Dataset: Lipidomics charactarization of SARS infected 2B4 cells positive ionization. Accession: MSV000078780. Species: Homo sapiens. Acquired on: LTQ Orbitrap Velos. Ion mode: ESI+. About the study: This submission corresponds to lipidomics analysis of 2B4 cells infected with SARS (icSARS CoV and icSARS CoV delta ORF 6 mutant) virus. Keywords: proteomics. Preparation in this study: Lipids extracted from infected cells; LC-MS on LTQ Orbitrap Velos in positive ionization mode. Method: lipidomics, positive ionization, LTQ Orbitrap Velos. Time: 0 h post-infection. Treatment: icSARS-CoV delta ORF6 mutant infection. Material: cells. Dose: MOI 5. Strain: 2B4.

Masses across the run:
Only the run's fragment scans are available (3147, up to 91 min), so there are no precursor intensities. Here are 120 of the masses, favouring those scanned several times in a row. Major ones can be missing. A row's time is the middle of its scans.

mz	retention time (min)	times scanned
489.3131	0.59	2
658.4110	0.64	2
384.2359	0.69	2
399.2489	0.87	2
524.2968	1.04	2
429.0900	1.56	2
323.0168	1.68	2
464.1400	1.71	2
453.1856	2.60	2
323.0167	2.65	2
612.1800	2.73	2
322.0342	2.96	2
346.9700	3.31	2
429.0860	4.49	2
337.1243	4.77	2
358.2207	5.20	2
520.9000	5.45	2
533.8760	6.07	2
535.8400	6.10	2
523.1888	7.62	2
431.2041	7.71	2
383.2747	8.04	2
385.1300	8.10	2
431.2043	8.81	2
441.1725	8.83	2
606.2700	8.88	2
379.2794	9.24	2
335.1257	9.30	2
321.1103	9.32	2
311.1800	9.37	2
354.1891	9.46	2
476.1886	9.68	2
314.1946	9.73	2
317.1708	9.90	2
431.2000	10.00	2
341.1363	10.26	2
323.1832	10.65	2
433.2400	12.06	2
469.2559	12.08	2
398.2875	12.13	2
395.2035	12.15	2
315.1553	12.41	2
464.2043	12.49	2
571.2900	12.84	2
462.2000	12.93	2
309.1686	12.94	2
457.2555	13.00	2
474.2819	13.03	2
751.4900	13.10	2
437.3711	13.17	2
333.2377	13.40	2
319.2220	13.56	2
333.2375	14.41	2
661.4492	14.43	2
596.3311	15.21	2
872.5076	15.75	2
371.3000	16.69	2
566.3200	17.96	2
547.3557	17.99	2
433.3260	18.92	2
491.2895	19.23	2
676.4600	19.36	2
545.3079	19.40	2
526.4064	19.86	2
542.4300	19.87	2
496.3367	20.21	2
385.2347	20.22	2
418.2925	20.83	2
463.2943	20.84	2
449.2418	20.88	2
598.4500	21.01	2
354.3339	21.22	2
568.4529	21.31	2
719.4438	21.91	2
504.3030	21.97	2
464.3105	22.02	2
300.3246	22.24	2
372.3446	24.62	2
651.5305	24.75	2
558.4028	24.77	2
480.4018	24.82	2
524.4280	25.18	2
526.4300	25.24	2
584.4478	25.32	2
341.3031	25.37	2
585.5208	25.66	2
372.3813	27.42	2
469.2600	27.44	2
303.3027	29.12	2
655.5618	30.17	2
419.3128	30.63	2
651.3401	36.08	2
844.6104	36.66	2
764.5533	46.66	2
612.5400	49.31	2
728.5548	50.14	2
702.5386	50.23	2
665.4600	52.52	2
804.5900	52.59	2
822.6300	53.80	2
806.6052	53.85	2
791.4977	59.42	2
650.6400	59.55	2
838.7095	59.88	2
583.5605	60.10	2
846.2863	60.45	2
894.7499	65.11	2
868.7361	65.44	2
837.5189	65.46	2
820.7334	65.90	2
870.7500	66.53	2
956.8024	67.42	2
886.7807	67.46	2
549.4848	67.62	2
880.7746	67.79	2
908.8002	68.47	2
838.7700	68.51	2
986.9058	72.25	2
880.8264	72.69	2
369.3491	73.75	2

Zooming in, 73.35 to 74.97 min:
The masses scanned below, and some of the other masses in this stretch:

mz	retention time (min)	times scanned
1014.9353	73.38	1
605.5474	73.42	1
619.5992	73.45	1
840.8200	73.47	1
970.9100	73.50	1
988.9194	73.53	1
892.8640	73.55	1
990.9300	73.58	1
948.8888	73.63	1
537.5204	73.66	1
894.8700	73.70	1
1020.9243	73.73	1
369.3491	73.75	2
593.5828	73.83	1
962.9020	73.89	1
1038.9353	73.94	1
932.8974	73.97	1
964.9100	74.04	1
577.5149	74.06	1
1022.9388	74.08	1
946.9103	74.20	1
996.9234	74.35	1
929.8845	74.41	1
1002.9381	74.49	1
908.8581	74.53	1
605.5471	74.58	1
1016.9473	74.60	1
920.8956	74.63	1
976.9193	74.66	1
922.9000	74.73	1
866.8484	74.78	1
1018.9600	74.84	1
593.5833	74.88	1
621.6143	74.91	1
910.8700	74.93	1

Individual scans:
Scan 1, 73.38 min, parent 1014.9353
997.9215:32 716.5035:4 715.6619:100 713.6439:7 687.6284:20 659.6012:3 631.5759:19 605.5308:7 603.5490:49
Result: Best ion formula, uncertain: C65H124NO6+. A better scan would help confirm this. (p = 0.84)

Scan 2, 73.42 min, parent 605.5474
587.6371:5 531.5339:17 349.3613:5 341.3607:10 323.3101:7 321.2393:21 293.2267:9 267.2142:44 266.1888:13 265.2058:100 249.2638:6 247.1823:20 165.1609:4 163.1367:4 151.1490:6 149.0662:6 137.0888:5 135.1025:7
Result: Composition C39H73O4+; not identified further. A better scan would help confirm this.

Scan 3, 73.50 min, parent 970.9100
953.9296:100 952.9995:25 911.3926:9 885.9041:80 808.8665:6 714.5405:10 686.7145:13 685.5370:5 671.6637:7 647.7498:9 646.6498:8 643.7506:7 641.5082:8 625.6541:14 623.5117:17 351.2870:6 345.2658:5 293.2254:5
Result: Best ion formula, uncertain: C63H120NO5+.

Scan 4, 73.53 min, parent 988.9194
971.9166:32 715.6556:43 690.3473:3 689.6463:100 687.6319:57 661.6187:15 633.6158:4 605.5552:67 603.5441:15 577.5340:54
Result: Fragment formulas: 715.6556 C47H87O4+, 633.6158 C42H81O3+. Composition C63H122NO6+; not identified further.

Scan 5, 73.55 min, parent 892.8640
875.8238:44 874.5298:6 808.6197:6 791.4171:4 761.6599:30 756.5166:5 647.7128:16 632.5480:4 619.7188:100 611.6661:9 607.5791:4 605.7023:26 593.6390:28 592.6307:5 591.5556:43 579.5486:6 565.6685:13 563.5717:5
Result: Best ion formula, uncertain: C57H114NO5+.

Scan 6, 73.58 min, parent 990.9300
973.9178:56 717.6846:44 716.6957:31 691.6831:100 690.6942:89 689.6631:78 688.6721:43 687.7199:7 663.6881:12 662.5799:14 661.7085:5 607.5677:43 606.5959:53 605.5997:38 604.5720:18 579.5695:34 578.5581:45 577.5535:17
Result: Composition C63H122NO6+; not identified further. What was isolated is the M+2 isotope of that ion.

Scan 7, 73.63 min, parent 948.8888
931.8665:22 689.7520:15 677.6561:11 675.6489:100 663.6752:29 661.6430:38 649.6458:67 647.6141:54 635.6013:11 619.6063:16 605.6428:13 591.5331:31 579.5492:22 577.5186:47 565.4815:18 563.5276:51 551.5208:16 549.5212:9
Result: Composition C60H118NO6+; not identified further. (p = 0.99)

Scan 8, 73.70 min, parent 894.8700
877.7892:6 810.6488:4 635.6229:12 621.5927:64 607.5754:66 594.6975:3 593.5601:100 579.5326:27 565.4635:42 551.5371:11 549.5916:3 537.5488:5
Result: Best ion formula, uncertain: C57H114NO5+. What was isolated is the M+2 isotope of that ion.

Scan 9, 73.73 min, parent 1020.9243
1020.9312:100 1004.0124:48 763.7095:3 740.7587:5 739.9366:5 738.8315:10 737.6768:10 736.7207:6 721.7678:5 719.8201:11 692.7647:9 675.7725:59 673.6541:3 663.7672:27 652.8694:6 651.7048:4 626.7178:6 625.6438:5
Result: Best ion formula, uncertain: C67H122NO5+. Another ion of the same compound would help confirm this.

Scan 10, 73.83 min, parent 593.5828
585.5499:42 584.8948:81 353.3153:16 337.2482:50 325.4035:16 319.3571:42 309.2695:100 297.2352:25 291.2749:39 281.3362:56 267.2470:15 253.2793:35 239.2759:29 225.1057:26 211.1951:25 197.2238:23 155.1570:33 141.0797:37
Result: Best ion formula, uncertain: C39H77O3+. A better scan would help confirm this. Much of the strong signal is not assigned to this ion.

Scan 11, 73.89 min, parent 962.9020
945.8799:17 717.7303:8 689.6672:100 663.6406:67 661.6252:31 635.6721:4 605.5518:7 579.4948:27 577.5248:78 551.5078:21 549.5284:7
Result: Peaks explained: 945.8799 C61H117O6+, 579.4948 C36H67O5+. Best ion formula, uncertain: C61H120NO6+.

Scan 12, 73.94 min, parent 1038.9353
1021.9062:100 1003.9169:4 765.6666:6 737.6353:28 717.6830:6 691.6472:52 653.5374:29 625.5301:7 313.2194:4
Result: Composition C67H124NO6+; not identified further. (p = 1.00) Class: Glycerolipids.

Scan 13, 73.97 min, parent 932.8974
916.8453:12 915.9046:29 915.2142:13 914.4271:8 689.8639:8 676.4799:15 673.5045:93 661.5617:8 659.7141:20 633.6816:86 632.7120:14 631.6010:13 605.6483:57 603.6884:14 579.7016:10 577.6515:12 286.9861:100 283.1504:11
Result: Best ion formula, uncertain: C60H118NO5+. A better scan would help confirm this.

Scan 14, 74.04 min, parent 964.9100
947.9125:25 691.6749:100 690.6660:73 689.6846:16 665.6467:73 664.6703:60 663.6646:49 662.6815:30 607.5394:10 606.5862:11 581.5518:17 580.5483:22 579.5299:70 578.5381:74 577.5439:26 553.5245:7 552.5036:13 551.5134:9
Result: Best ion formula, uncertain: C61H120NO6+. What was isolated is the M+2 isotope of that ion.

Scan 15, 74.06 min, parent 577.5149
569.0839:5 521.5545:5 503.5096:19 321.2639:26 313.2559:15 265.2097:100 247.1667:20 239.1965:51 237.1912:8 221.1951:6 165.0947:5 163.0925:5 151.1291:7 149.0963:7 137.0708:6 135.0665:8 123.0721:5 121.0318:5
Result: Best ion formula, uncertain: C37H69O4+. A better scan would help confirm this.

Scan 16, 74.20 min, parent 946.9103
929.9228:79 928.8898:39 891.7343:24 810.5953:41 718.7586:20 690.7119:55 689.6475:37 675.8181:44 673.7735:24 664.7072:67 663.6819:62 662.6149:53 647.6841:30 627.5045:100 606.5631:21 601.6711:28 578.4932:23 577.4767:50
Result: Best ion formula, uncertain: C61H120NO5+.

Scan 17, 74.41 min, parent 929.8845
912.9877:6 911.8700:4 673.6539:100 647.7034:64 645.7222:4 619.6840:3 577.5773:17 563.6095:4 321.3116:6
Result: Best ion formula, uncertain: C61H117O5+. A better scan would help confirm this.

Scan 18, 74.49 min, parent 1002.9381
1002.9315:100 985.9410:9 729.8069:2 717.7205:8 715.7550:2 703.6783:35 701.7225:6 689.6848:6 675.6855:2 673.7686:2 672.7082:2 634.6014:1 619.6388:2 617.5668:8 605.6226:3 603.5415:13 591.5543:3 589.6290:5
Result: Assigned ions: 617.5668 C37H77O6+, 605.6226 C41H81O2+. Best ion formula, uncertain: C64H124NO6+. (p = 0.75) Class: Glycerolipids.

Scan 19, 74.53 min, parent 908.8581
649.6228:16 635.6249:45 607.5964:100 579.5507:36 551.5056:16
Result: Best ion formula, uncertain: C57H114NO6+. A better scan would help confirm this.

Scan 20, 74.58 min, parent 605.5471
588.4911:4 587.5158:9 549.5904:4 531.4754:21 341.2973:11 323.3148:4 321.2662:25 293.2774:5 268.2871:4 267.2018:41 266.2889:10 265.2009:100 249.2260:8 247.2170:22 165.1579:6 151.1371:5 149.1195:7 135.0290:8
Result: Composition C39H73O4+; not identified further. A better scan would help confirm this.

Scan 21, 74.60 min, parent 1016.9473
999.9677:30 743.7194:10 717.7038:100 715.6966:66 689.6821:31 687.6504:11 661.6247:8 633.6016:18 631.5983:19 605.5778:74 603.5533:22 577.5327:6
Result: Best ion formula, uncertain: C65H126NO6+. A better scan would help confirm this.

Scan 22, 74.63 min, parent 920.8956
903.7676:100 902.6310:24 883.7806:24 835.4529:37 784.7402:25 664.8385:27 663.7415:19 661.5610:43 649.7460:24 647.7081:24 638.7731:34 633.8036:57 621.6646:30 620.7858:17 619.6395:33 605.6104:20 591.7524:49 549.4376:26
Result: Best ion formula, uncertain: C59H118NO5+. A better scan would help confirm this.

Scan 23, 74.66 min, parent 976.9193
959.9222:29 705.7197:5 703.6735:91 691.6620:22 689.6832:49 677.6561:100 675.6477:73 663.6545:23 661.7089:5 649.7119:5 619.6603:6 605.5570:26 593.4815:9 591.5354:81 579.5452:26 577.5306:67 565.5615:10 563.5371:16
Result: Composition C62H122NO6+; not identified further.

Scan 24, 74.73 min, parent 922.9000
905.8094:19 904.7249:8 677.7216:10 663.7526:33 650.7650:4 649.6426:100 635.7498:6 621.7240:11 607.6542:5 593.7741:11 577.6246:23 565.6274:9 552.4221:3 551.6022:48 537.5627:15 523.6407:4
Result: Best ion formula, uncertain: C59H118NO5+. What was isolated is the M+2 isotope of that ion.

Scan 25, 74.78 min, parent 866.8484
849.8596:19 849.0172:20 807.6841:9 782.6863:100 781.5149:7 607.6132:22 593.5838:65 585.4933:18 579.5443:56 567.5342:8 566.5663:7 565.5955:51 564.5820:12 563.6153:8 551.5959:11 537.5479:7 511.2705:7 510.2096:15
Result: Best ion formula, uncertain: C55H112NO5+.

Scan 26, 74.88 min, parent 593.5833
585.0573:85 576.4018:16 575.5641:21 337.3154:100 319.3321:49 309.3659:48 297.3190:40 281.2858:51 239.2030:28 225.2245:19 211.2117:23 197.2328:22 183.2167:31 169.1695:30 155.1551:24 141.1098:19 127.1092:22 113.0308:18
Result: Best ion formula, uncertain: C39H77O3+. A better scan would help confirm this. Much of the strong signal is not assigned to this ion.

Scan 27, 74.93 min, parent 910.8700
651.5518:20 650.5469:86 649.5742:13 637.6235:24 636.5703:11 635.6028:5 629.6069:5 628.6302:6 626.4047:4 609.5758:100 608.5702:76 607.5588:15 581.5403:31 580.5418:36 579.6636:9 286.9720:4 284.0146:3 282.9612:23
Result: Best ion formula, uncertain: C57H114NO6+. What was isolated is the M+2 isotope of that ion.

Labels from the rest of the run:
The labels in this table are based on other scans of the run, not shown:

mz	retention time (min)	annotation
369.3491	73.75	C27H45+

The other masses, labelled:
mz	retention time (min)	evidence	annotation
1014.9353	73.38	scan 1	tentatively C65H124NO6+
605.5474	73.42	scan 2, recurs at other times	probably C39H73O4+ (perhaps background, or a peak's tail)
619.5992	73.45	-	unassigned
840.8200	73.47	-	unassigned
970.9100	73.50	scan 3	tentatively C63H120NO5+
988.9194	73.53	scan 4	probably C63H122NO6+
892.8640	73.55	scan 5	tentatively C57H114NO5+
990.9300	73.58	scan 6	perhaps an isotope peak of C63H122NO6+
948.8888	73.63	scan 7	C60H118NO6+
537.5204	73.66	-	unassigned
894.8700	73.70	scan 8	perhaps an isotope peak of C57H114NO5+
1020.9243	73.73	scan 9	tentatively C67H122NO5+
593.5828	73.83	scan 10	tentatively C39H77O3+ (the spectrum may be mixed)
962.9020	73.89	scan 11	tentatively C61H120NO6+
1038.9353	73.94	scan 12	C67H124NO6+
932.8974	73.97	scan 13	tentatively C60H118NO5+
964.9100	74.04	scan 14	perhaps an isotope peak of C61H120NO6+
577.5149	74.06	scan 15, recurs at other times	tentatively C37H69O4+ (perhaps background, or a peak's tail)
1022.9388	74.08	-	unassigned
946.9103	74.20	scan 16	tentatively C61H120NO5+
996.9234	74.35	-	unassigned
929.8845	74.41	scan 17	tentatively C61H117O5+
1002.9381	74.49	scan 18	tentatively C64H124NO6+
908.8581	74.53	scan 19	tentatively C57H114NO6+
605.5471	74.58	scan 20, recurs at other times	probably C39H73O4+ (perhaps background, or a peak's tail)
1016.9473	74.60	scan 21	tentatively C65H126NO6+
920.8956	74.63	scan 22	tentatively C59H118NO5+
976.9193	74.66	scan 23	probably C62H122NO6+
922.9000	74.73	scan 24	perhaps an isotope peak of C59H118NO5+
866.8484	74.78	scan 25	tentatively C55H112NO5+
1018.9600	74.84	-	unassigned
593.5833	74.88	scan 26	tentatively C39H77O3+ (the spectrum may be mixed)
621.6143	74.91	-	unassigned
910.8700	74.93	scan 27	perhaps an isotope peak of C57H114NO6+